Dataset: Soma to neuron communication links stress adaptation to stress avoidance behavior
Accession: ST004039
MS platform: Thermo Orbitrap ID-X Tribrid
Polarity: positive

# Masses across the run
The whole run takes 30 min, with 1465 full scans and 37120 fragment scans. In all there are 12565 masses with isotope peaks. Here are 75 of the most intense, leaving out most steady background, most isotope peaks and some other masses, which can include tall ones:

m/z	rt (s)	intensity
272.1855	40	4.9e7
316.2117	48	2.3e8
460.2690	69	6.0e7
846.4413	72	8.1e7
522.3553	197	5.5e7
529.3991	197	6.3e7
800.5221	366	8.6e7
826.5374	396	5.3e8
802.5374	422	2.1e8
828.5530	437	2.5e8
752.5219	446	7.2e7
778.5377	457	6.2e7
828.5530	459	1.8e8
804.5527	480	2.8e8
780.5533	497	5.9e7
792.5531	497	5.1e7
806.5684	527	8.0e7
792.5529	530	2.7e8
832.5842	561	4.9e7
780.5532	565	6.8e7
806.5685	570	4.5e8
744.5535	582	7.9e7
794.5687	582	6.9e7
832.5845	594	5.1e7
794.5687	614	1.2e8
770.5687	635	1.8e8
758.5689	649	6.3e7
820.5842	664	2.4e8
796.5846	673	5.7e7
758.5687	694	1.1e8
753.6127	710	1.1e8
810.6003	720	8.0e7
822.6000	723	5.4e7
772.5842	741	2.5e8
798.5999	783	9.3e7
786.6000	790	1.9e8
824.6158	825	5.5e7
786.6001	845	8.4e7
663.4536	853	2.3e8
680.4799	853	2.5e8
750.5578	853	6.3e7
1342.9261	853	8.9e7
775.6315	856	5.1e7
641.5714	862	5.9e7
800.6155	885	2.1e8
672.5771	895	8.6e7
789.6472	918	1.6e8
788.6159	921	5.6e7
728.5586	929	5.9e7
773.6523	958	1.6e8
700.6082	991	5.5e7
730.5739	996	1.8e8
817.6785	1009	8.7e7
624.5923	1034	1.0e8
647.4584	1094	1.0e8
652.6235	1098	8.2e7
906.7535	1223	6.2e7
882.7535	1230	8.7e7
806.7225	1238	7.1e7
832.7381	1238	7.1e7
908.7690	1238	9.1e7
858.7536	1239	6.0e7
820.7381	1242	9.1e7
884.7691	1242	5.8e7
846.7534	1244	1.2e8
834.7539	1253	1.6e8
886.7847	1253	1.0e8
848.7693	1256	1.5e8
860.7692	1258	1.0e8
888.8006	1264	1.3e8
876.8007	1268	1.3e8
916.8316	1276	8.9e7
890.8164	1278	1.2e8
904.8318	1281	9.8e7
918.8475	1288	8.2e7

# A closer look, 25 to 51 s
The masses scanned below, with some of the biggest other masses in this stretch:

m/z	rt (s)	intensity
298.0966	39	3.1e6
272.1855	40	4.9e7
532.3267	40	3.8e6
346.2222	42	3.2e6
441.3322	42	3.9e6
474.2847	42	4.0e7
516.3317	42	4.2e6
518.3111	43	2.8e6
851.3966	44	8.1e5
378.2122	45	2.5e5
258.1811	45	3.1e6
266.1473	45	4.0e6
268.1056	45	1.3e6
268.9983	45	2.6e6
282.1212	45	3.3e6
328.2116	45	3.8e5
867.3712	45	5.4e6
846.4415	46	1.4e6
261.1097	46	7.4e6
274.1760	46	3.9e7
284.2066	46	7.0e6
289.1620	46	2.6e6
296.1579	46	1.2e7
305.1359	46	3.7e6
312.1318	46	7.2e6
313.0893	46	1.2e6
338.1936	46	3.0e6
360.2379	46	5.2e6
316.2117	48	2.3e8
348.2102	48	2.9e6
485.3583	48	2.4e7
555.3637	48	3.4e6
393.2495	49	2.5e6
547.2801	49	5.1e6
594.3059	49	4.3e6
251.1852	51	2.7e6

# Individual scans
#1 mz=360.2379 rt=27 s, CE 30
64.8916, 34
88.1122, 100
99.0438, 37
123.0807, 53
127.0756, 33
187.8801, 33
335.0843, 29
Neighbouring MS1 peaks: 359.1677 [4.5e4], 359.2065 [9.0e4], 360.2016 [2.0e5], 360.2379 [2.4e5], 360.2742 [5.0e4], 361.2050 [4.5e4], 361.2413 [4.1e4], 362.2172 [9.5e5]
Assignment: Tentative composition C18H34NO6+. Estimated probability 0.85. The spectrum may be mixed.
Peaks:
- m/z 127.0756 C7H11O2+
- m/z 123.0807 C8H11O+
- m/z 99.0438 C5H7O2+
- m/z 88.1122 C5H14N+

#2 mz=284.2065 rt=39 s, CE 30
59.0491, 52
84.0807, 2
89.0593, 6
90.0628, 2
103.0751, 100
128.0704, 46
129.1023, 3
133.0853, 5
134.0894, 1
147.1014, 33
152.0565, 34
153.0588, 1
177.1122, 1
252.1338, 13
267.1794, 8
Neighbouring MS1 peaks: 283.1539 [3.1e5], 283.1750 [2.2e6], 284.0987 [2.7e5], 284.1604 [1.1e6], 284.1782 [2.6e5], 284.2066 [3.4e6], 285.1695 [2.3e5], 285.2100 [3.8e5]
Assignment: Composition C12H30NO6+; not identified further. Estimated probability 1.00. Likely class: Organooxygen compounds.
Peaks:
- m/z 267.1794 C12H27O6+ loss of NH3
- m/z 147.1014 C7H15O3+
- m/z 133.0853 C6H13O3+
- m/z 103.0751 C5H11O2+
- m/z 89.0593 C4H9O2+
- m/z 59.0491 C3H7O+

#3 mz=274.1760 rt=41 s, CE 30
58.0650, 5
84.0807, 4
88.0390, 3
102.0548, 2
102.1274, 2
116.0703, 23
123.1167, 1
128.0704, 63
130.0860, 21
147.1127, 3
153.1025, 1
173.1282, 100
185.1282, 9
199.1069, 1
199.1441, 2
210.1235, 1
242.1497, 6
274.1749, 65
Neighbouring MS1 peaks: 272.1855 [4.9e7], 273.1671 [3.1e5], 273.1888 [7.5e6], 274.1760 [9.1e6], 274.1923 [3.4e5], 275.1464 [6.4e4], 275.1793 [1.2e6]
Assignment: Tentative composition C12H24N3O4+. Estimated probability 0.80.
Peaks:
- m/z 274.1749 precursor
- m/z 242.1497 C11H20N3O3+ loss of CH4O
- m/z 185.1282 C9H17N2O2+ loss of C3H7NO2
- m/z 173.1282 C8H17N2O2+ loss of C4H7NO2
- m/z 130.0860 C6H12NO2+ loss of C6H12N2O2
- m/z 128.0704 C6H10NO2+ loss of C6H14N2O2
- m/z 116.0703 C5H10NO2+ loss of C7H14N2O2
- m/z 58.0650 C3H8N+

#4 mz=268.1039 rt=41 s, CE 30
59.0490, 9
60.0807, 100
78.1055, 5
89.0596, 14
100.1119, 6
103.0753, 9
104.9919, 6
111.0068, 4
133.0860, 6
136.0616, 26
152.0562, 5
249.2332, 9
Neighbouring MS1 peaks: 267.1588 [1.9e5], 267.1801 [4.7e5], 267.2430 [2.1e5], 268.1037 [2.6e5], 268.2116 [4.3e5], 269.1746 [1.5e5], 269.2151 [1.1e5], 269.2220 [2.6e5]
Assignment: [M+H]+ of C10H13N5O4; a weak lead is Adenosine, Nc1ncnc2c1ncn2C1OC(CO)C(O)C1O or something close to it. Estimated probability 0.59. The spectrum may be mixed.
Possible structures for C10H13N5O4 [M+H]+ (probability):
- Adenosine, Nc1ncnc2c1ncn2C1OC(CO)C(O)C1O: 28%
- not listed: 72%
Peaks:
- m/z 152.0562 C5H6N5O+ loss of C5H8O3
- m/z 136.0616 C5H6N5+ loss of C5H8O4
- m/z 111.0068 C5H3O3+ loss of C5H11N5O
- m/z 103.0753 C5H11O2+ loss of C5H3N5O2
- m/z 89.0596 C4H9O2+ loss of C6H5N5O2
- m/z 60.0807 C3H10N+
- m/z 59.0490 C3H7O+

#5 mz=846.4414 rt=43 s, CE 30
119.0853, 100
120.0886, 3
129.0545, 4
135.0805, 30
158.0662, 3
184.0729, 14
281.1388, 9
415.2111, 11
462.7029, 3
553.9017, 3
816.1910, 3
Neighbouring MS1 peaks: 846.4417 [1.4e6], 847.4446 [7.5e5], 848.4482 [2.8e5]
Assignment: Tentative composition C48H64NO12+. Another ion of the same compound would help confirm this. Estimated probability 0.69.
Peaks:
- m/z 415.2111 C24H31O6+
- m/z 135.0805 C9H11O+
- m/z 119.0853 C9H11+

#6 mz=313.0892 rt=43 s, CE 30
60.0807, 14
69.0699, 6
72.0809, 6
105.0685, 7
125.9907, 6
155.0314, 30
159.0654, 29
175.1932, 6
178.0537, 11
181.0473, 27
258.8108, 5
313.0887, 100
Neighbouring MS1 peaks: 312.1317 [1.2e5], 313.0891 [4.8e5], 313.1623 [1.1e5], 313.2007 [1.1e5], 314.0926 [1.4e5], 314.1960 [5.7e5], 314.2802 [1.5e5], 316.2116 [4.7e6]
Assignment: Likely formula C12H18O8 ([M+Na]+, ion C12H18NaO8+). Estimated probability 0.95.
Possible structures for C12H18O8 [M+Na]+ (probability):
- COC(=O)CCC(=O)OCCOC(=O)CCC(=O)OC: 7%
- 2-(2-acetyloxypropanoyloxy)ethyl 2-acetyloxypropanoate, CC(=O)OC(C)C(=O)OCCOC(=O)C(C)OC(C)=O: 6%
- 5-[2-(4-carboxybutanoyloxy)ethoxy]-5-oxopentanoic acid, O=C(O)CCCC(=O)OCCOC(=O)CCCC(=O)O: 4%
- not listed: 83%
Peaks:
- m/z 313.0887 precursor
- m/z 181.0473 C7H10NaO4+ loss of C5H8O4
- m/z 159.0654 C7H11O4+ loss of C5H7NaO4
- m/z 155.0314 C5H8NaO4+ loss of C7H10O4
- m/z 69.0699 C5H9+

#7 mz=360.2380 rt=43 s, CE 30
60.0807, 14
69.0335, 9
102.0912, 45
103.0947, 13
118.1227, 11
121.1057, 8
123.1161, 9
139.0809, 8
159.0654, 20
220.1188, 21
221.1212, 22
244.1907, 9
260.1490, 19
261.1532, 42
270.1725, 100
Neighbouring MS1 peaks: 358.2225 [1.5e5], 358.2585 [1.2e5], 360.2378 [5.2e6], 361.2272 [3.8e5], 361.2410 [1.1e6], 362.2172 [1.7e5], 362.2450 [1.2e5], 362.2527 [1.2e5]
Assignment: Composition C18H34NO6+; not identified further. A better scan would help confirm this.

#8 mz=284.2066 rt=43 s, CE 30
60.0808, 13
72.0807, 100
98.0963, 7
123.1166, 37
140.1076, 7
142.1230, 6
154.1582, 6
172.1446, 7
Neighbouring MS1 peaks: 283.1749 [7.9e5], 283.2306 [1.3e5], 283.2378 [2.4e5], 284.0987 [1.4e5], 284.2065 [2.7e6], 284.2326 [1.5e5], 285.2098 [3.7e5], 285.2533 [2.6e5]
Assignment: Composition C12H30NO6+; not identified further. Estimated probability 0.98. Likely class: Organooxygen compounds. A better scan would help confirm this.
Peaks:
- m/z 154.1582 C10H20N+
- m/z 123.1166 C9H15+

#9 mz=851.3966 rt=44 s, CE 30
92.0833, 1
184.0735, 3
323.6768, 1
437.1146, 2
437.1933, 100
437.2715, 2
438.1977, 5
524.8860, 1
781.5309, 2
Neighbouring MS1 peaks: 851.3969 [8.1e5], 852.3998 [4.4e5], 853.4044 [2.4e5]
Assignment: Tentative composition C48H60NaO12+. Estimated probability 0.73.
Peaks:
- m/z 437.1933 C24H30NaO6+

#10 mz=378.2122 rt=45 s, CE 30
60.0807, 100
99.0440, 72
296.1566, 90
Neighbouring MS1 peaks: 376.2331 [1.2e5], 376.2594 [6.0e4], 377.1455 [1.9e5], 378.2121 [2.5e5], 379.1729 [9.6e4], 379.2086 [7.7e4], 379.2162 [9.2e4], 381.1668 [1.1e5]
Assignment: Tentative composition C17H32NO8+. A better scan would help confirm this. Estimated probability 0.87.
Peaks:
- m/z 99.0440 C5H7O2+
- m/z 60.0807 C3H10N+

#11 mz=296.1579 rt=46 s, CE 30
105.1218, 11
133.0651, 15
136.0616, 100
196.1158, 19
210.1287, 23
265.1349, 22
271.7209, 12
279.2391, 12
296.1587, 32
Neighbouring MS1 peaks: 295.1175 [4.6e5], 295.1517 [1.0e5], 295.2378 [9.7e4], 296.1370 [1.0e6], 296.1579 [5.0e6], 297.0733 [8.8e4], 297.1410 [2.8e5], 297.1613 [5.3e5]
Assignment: Appears at about the same time as scan 3, and the two masses fit one molecule, C12H23N3O4, as [M+H]+ there and [M+Na]+ here. The ion is then C12H23N3NaO4+.

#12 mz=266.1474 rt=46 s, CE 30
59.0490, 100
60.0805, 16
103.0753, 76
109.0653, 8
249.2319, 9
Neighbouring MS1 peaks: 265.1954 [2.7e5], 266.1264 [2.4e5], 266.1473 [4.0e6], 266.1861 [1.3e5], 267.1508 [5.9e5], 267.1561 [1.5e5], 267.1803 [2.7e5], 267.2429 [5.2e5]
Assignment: Small ions: 103.0753 C5H11O2+, 60.0805 C3H10N+, 59.0490 C3H7O+. No formula scored well. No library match.

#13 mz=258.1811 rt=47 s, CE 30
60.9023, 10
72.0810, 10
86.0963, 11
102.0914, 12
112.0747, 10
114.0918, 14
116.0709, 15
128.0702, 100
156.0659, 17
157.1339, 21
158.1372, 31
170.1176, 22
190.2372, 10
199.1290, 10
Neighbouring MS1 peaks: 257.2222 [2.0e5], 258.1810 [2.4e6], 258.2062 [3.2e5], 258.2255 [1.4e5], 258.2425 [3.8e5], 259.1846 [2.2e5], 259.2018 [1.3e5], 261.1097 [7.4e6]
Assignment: Tentative composition C12H24N3O3+. A better scan would help confirm this. Estimated probability 0.75.
Peaks:
- m/z 170.1176 C9H16NO2+ loss of C3H8N2O
- m/z 157.1339 C8H17N2O+ loss of C4H7NO2
- m/z 156.0659 C7H10NO3+ loss of C5H14N2
- m/z 128.0702 C6H10NO2+ loss of C6H14N2O
- m/z 116.0709 C5H10NO2+ loss of C7H14N2O
- m/z 114.0918 C6H12NO+ loss of C6H12N2O2
- m/z 112.0747 C6H10NO+ loss of C6H14N2O2
- m/z 102.0914 C5H12NO+ loss of C7H12N2O2
- m/z 86.0963 C5H12N+ loss of C7H12N2O3
- m/z 72.0810 C4H10N+ loss of C8H14N2O3

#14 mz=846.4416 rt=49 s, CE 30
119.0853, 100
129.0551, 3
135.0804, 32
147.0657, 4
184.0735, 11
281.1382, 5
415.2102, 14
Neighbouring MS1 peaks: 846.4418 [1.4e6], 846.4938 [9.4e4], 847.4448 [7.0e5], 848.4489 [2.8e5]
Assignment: Tentative composition C48H64NO12+. Another ion of the same compound would help confirm this. Estimated probability 0.71.
Peaks:
- m/z 415.2102 C24H31O6+
- m/z 281.1382 C15H21O5+
- m/z 147.0657 C6H11O4+
- m/z 135.0804 C9H11O+
- m/z 119.0853 C9H11+

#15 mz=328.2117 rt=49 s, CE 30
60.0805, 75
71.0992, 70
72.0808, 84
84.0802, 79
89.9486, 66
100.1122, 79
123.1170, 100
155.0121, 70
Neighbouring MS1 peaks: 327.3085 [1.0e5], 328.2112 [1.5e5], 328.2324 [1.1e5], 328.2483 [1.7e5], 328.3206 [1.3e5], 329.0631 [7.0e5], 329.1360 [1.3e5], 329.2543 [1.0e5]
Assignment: Tentative composition C17H30NO5+. Estimated probability 0.52. The spectrum may be mixed.
Peaks:
- m/z 123.1170 C9H15+
- m/z 100.1122 C6H14N+
- m/z 84.0802 C5H10N+
- m/z 72.0808 C4H10N+
- m/z 60.0805 C3H10N+

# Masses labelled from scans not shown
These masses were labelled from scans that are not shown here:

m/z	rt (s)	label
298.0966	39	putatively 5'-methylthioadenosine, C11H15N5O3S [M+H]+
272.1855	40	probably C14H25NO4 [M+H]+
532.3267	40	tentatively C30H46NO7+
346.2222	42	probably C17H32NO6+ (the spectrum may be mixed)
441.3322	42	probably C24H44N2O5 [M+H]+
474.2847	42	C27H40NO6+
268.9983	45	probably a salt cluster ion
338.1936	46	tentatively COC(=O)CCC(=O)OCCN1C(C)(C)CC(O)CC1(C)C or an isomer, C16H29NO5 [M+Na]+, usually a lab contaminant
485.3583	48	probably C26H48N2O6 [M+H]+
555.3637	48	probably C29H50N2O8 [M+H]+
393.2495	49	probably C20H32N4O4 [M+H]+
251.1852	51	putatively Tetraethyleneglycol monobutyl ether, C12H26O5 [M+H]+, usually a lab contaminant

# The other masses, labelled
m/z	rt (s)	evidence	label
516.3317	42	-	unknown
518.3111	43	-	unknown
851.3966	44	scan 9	tentatively C48H60NaO12+
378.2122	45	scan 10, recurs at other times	tentatively C17H32NO8+ (perhaps background, or a peak's tail)
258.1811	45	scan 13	tentatively C12H24N3O3+
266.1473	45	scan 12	unknown
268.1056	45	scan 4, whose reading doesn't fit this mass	unknown
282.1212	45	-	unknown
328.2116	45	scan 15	tentatively C17H30NO5+ (the spectrum may be mixed)
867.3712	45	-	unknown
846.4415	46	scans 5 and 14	tentatively C48H64NO12+
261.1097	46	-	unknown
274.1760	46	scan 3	tentatively C12H24N3O4+, which with 296.1579 and 312.1318 fits [M+H]+ of C12H23N3O4
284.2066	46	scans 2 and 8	C12H30NO6+, which with 289.1620 and 305.1359 fits [M+NH4]+ of C12H26O6
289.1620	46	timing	probably [M+Na]+ of the molecule that gives 284.2066 (C12H26O6)
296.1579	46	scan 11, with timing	probably [M+Na]+ of the molecule that gives 274.1760 (tentatively C12H23N3O4)
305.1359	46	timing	probably [M+K]+ of the molecule that gives 284.2066 (C12H26O6)
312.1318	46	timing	probably [M+K]+ of the molecule that gives 274.1760 (tentatively C12H23N3O4)
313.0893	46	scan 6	probably C12H18O8 [M+Na]+
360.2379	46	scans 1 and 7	tentatively C18H34NO6+ (the spectrum may be mixed)
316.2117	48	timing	probably [M+H]+ of the molecule that gives 338.1936 (tentatively COC(=O)CCC(=O)OCCN1C(C)(C)CC(O)CC1(C)C or an isomer), usually a lab contaminant
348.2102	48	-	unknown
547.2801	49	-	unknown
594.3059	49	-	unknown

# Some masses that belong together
- At 46 s, 2 masses probably come from one molecule, tentatively COC(=O)CCC(=O)OCCN1C(C)(C)CC(O)CC1(C)C or an isomer (C16H29NO5), usually a lab contaminant: 338.1936 [M+Na]+ and 316.2117 [M+H]+.
- At 46 s, 3 masses probably come from one molecule, C12H23N3O4: 274.1760 [M+H]+, 296.1579 [M+Na]+ and 312.1318 [M+K]+.
- At 46 s, 3 masses probably come from one molecule, C12H26O6: 284.2066 [M+NH4]+, 289.1620 [M+Na]+ and 305.1359 [M+K]+.